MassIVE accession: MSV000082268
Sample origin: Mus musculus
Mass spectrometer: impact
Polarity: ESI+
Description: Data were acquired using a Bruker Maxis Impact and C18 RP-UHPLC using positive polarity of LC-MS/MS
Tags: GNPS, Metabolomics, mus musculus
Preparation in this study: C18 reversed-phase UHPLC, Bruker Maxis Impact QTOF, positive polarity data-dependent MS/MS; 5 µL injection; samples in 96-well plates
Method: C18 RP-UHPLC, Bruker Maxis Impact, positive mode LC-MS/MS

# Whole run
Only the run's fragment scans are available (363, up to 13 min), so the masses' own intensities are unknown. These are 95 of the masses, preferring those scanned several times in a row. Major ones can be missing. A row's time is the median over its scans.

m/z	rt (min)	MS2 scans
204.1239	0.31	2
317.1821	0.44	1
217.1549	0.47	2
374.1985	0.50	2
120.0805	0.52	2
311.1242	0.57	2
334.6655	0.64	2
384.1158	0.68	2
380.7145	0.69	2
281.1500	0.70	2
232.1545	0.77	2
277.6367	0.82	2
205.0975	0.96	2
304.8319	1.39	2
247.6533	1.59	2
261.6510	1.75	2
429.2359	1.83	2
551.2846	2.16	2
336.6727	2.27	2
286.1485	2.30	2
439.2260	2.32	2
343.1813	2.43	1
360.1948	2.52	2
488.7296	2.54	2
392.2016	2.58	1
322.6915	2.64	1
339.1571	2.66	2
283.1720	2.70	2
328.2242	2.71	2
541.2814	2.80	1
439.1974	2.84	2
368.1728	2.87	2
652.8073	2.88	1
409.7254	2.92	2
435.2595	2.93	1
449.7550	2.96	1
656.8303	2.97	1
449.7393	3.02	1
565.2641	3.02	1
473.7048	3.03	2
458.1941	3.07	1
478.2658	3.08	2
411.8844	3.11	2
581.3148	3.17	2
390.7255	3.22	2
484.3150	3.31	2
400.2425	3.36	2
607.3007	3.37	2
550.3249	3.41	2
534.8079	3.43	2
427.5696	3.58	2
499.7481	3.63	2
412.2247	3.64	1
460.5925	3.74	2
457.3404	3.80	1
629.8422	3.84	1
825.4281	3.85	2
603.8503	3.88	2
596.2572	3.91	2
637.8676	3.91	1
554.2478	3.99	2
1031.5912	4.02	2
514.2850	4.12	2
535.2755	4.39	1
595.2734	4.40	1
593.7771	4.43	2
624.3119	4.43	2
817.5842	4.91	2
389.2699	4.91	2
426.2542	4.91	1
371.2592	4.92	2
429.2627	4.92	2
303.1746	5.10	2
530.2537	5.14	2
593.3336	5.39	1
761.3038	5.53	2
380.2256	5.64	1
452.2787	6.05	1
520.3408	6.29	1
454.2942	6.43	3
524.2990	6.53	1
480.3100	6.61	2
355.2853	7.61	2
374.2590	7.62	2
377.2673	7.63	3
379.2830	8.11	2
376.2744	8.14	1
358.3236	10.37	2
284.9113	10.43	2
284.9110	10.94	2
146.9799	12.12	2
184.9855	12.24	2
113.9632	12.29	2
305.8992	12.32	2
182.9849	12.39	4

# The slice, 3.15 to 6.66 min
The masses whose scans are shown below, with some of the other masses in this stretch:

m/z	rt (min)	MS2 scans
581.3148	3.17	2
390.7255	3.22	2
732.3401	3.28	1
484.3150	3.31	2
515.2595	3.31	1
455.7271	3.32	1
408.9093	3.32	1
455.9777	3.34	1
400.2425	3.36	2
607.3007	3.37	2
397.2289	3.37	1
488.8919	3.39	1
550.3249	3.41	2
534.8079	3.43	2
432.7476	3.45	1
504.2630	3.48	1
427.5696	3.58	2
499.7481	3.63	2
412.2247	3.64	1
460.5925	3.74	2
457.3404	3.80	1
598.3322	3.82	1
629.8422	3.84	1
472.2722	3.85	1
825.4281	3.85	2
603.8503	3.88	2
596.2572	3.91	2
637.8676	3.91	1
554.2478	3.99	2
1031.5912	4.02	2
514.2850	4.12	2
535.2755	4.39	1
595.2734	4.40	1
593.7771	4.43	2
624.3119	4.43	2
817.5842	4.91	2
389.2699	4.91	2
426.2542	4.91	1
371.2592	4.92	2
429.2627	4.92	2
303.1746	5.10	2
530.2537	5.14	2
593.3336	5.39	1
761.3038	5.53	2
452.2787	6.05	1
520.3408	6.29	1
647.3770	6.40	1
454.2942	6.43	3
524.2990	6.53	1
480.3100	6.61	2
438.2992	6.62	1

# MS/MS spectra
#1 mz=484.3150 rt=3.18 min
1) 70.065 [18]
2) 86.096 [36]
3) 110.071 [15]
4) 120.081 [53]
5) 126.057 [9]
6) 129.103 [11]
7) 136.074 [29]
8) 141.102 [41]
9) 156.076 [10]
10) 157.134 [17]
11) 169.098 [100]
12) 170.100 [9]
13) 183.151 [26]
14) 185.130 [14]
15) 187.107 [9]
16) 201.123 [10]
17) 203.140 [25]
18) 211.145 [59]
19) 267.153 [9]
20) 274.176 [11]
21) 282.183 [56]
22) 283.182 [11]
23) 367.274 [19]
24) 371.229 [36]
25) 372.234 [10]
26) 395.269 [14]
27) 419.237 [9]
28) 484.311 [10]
Likely formula C23H41N5O6 ([M+H]+, ion C23H42N5O6+). (p = 0.96). Class: Polypeptides.
Assigned peaks:
  70.065 = C4H8N+
  86.096 = C5H12N+
  110.071 = C5H8N3+
  141.102 = C7H13N2O+
  156.076 = C6H10N3O2+
  187.107 = C8H15N2O3+
  201.123 = C9H17N2O3+
  211.145 = C11H19N2O2+
  274.176 = C12H24N3O4+
  282.183 = C16H26O4+•
  367.274 = C22H33N5+•
  371.229 = C17H31N4O5+
  395.269 = C23H33N5O+•
  484.311 = C23H42N5O6+ (precursor)

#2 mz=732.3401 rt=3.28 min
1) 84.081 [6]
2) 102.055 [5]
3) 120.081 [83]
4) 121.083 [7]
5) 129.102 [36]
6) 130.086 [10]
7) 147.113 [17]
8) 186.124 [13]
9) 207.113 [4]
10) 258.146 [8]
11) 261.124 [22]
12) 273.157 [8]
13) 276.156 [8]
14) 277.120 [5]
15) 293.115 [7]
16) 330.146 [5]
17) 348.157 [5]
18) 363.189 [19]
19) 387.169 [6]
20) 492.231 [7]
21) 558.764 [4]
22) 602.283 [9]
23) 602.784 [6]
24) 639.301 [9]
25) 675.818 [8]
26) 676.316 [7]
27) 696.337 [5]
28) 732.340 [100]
By mass alone: 130.086 C6H12NO2+, 102.055 C4H8NO2+, 84.081 C5H10N+.

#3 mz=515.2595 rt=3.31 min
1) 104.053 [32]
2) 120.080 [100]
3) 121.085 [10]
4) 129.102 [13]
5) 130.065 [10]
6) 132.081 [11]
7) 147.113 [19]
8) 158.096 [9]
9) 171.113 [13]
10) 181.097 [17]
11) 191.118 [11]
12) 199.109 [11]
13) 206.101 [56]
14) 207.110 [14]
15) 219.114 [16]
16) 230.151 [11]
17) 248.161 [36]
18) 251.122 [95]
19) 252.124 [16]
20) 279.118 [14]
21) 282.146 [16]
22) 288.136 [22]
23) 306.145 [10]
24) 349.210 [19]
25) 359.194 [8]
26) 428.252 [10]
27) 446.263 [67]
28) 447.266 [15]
By mass alone: 158.096 C11H12N+, 147.113 C6H15N2O2+, 132.081 C9H10N+, 130.065 C9H8N+.

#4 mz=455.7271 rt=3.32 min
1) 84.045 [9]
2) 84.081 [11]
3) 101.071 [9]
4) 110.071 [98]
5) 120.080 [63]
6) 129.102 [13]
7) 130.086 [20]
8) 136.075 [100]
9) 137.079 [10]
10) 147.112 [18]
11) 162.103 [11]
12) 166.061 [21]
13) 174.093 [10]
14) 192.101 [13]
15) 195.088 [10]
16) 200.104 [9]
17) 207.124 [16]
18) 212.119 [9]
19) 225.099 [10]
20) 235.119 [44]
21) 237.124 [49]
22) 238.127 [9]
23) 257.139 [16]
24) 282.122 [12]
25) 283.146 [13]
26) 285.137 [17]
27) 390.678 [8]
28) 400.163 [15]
By mass alone: 147.112 C6H15N2O2+, 136.075 C8H10NO+, 110.071 C5H8N3+, 101.071 C4H9N2O+, 84.081 C5H10N+, 84.045 C4H6NO+. Often a marker: 136.075 (tyrosine immonium), 110.071 (histidine immonium); isomers are possible.

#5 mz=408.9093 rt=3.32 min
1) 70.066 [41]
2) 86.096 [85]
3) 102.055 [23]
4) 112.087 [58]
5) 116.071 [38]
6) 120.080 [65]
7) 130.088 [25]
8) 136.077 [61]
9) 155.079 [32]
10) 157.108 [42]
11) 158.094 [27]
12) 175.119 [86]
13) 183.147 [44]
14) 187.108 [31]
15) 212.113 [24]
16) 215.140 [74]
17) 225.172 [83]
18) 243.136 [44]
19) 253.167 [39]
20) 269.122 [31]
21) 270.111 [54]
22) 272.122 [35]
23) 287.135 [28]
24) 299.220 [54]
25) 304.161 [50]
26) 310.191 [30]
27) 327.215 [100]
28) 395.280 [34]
By mass alone: 157.108 C6H13N4O+, 116.071 C5H10NO2+, 112.087 C5H10N3+, 102.055 C4H8NO2+, 86.096 C5H12N+, 70.066 C4H8N+. Often a marker: 86.096 (leucine or isoleucine immonium), 70.066 (proline immonium); isomers are possible.

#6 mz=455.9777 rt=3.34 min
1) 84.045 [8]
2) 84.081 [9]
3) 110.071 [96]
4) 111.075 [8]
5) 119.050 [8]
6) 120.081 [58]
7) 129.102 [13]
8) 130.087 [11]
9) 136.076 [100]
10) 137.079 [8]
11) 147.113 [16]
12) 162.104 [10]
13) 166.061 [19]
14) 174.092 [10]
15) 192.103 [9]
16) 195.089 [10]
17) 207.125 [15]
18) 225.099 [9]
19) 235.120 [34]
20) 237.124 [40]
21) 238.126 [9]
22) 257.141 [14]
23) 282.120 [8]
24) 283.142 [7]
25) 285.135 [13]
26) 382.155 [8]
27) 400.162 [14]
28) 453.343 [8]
By mass alone: 147.113 C6H15N2O2+, 136.076 C8H10NO+, 130.087 C6H12NO2+, 110.071 C5H8N3+, 84.081 C5H10N+, 84.045 C4H6NO+. Often a marker: 136.076 (tyrosine immonium), 110.071 (histidine immonium); isomers are possible.

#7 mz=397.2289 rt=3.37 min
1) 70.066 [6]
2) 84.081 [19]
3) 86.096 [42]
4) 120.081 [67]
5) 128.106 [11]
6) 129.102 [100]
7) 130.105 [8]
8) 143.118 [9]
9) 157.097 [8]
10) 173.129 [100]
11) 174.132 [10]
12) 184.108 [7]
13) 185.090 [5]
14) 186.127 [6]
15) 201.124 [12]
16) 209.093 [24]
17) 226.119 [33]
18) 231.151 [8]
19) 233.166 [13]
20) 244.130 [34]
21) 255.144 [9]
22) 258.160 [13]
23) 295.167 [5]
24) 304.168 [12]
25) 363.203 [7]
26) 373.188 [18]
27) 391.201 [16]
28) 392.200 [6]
By mass alone: 143.118 C7H15N2O+, 86.096 C5H12N+, 84.081 C5H10N+. Often a marker: 86.096 (leucine or isoleucine immonium), 84.081 (lysine or pipecolate immonium); isomers are possible.

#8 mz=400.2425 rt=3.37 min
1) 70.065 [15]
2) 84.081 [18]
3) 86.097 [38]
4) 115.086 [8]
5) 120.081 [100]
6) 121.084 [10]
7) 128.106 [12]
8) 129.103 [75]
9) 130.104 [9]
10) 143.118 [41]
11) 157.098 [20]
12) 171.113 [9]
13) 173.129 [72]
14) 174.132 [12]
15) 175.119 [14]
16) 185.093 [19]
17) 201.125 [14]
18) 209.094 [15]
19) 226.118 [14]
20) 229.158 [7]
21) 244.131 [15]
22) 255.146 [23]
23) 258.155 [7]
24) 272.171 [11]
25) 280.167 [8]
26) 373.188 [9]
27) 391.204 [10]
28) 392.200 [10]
By mass alone: 171.113 C8H15N2O2+, 143.118 C7H15N2O+, 115.086 C5H11N2O+, 84.081 C5H10N+, 70.065 C4H8N+. Often a marker: 84.081 (lysine or pipecolate immonium); isomers are possible.

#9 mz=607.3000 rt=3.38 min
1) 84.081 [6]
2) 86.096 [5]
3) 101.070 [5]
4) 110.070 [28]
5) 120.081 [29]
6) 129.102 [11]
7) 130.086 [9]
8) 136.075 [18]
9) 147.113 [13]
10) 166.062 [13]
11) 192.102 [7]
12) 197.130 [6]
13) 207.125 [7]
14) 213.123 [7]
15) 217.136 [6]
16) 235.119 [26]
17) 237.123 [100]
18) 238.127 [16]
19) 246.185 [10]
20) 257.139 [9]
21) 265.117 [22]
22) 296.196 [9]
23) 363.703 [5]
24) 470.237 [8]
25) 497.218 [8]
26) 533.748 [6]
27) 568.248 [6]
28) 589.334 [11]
By mass alone: 130.086 C6H12NO2+, 110.070 C5H8N3+, 101.070 C4H9N2O+, 86.096 C5H12N+, 84.081 C5H10N+. Often a marker: 110.070 (histidine immonium); isomers are possible.

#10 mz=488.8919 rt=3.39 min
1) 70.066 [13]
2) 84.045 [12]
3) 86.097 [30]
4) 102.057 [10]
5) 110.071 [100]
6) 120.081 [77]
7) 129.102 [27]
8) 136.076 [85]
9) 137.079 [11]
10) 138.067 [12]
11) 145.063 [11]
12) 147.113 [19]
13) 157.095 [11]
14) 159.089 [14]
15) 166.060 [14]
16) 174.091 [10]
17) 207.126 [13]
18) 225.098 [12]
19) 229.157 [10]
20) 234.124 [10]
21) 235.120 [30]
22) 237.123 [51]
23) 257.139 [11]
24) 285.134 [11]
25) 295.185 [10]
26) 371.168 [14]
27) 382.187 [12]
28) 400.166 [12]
By mass alone: 136.076 C8H10NO+, 86.097 C5H12N+, 84.045 C4H6NO+, 70.066 C4H8N+. Often a marker: 136.076 (tyrosine immonium), 86.097 (leucine or isoleucine immonium); isomers are possible.

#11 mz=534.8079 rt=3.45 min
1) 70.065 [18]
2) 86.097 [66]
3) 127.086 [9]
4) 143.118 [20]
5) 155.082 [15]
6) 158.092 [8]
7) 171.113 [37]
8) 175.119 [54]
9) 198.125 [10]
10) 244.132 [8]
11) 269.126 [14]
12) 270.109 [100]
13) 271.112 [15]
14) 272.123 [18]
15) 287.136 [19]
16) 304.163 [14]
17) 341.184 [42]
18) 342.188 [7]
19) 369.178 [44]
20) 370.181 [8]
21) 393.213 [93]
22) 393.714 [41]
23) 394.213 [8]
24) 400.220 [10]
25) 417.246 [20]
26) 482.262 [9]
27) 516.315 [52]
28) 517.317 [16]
By mass alone: 158.092 C6H12N3O2+, 155.082 C7H11N2O2+, 143.118 C7H15N2O+, 86.097 C5H12N+, 70.065 C4H8N+. Often a marker: 86.097 (leucine or isoleucine immonium), 70.065 (proline immonium); isomers are possible.

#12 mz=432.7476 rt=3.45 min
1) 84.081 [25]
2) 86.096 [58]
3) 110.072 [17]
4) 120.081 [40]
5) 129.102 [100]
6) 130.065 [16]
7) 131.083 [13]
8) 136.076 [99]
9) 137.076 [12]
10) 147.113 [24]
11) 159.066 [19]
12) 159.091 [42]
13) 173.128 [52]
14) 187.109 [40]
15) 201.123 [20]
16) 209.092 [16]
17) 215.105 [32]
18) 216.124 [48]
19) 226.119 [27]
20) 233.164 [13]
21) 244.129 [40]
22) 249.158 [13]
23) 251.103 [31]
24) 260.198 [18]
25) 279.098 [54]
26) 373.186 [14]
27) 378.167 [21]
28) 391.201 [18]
By mass alone: 136.076 C8H10NO+, 130.065 C9H8N+, 86.096 C5H12N+, 84.081 C5H10N+. Often a marker: 136.076 (tyrosine immonium), 130.065 (indole methylene), 86.096 (leucine or isoleucine immonium); isomers are possible.

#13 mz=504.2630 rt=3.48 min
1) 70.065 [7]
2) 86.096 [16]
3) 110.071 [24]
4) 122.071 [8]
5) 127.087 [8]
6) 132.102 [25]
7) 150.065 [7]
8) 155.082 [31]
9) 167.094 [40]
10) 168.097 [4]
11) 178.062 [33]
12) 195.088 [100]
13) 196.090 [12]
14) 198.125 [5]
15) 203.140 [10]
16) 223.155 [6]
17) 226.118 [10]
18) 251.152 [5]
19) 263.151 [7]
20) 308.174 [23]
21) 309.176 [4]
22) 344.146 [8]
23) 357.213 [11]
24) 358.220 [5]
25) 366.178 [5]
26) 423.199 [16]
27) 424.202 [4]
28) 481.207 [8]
By mass alone: 150.065 C7H8N3O+, 127.087 C6H11N2O+, 122.071 C6H8N3+, 110.071 C5H8N3+, 86.096 C5H12N+, 70.065 C4H8N+. Often a marker: 110.071 (histidine immonium), 86.096 (leucine or isoleucine immonium); isomers are possible.

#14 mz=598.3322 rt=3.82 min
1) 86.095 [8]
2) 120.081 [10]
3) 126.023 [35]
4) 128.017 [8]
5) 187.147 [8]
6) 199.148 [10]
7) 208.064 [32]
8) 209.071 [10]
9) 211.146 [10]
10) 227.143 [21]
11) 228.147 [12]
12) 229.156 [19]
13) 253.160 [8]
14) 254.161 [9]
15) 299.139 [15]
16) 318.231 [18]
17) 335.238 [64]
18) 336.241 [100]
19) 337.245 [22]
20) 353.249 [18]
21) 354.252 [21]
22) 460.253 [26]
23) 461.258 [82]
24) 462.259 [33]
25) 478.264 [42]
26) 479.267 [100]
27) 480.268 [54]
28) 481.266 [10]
Unassigned.

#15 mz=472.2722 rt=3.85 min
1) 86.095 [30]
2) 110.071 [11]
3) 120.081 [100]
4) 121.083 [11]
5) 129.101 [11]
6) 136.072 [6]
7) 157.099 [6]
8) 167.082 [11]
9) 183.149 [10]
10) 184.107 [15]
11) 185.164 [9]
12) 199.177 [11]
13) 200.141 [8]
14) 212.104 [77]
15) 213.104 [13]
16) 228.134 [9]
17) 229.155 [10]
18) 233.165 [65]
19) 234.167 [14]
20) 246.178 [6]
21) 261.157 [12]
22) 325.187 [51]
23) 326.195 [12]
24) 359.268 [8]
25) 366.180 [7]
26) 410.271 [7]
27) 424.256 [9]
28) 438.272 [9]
Best ion formula, uncertain: C28H34N5O2+.

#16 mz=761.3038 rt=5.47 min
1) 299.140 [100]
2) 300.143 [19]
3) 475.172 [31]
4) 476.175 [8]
Tentatively Bilirubin glucuronide, C=CC1=C(C)C(=Cc2[nH]c(Cc3[nH]c(C=C4NC(=O)C(C)=C4C=C)c(C)c3CCC(=O)O)c(CCC(=O)OC3OC(C(=O)O)C(O)C(O)C3O)c2C)NC1=O or a related isomer (C39H44N4O12, [M+H]+). (p = 0.53). Class: Tetrapyrroles and derivatives.
Chance of each structure for C39H44N4O12 [M+H]+:
  Bilirubin glucuronide, C=CC1=C(C)C(=Cc2[nH]c(Cc3[nH]c(C=C4NC(=O)C(C)=C4C=C)c(C)c3CCC(=O)O)c(CCC(=O)OC3OC(C(=O)O)C(O)C(O)C3O)c2C)NC1=O 23%
  mono(glucosyluronic acid)bilirubin, C=CC1=C(C)C(=Cc2[nH]c(Cc3[nH]c(C=C4NC(=O)C(C)=C4C=C)c(C)c3CCC(=O)OC3OC(C(=O)O)C(O)C(O)C3O)c(CCC(=O)O)c2C)NC1=O 21%
  C=CC1=C(C)C(=Cc2[nH]c(Cc3[nH]c(C=C4NC(=O)C(C)=C4C=C)c(C)c3CCC(=O)O)c(CCC(=O)OC3C(O)C(O)OC(C(=O)O)C3O)c2C)NC1=O 3%
  C=CC1=C(C)C(=Cc2[nH]c(Cc3[nH]c(C=C4NC(=O)C(C)=C4C=C)c(C)c3CCC(=O)O)c(CCC(=O)OC3C(O)OC(C(=O)O)C(O)C3O)c2C)NC1=O 3%
  none of these 50%
Assigned peaks:
  299.140 = C17H19N2O3+
  475.172 = C23H27N2O9+

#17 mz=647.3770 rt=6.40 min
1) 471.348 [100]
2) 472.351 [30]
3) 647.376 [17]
Likely formula C34H56O10 ([M+Na]+, ion C34H56NaO10+). (p = 0.87).
Assigned peaks:
  471.348 = C30H47O4+
  647.376 = C34H56NaO10+ (precursor)

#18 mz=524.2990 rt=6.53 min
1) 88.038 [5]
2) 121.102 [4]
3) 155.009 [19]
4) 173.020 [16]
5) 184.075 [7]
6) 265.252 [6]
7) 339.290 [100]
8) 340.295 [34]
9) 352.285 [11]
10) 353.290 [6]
A weak lead: LPS 18:1, C24H46NO9P, [M+H]+. (p = 0.67).
Assigned peaks:
  121.102 = C9H13+
  155.009 = C3H8O5P+
  173.020 = C3H10O6P+
  184.075 = C12H10NO+
  265.252 = C18H33O+
  339.290 = C21H39O3+
  352.285 = C21H38NO3+

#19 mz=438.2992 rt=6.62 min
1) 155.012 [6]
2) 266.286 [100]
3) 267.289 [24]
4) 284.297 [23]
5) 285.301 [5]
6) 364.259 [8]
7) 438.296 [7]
Composition C21H45NO6P+; not identified further. A better scan would help confirm this.

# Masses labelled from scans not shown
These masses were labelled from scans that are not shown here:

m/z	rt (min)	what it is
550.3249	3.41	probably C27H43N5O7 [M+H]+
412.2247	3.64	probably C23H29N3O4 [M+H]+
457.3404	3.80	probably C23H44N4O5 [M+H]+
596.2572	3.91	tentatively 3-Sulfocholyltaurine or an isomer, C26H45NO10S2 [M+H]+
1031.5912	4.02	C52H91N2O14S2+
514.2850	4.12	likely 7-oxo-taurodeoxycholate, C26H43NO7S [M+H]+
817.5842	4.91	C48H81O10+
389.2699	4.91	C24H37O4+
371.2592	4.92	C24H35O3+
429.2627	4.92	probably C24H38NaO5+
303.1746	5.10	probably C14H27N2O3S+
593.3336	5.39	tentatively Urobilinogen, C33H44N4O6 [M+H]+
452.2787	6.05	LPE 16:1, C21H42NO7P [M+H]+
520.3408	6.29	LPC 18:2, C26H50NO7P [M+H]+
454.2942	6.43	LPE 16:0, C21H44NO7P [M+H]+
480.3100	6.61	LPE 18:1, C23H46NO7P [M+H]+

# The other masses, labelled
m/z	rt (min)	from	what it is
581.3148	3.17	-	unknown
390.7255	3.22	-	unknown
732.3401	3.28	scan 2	unknown
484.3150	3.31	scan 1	probably C23H41N5O6 [M+H]+
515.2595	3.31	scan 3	unknown
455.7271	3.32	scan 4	unknown
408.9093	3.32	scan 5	unknown
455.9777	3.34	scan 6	unknown
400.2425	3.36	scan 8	unknown
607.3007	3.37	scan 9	unknown
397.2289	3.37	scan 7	unknown
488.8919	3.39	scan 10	unknown
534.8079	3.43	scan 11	unknown
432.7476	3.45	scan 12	unknown
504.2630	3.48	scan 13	unknown
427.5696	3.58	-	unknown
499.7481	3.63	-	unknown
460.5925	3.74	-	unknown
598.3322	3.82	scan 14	unknown
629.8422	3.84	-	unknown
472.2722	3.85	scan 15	tentatively C28H34N5O2+
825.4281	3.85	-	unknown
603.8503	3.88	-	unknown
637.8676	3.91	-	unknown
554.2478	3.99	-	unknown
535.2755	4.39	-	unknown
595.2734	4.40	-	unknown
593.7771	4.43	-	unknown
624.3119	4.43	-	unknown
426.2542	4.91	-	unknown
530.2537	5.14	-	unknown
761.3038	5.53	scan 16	tentatively Bilirubin glucuronide or an isomer, C39H44N4O12 [M+H]+
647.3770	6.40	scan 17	probably C34H56O10 [M+Na]+
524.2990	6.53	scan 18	tentatively LPS 18:1, C24H46NO9P [M+H]+
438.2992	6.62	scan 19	probably C21H45NO6P+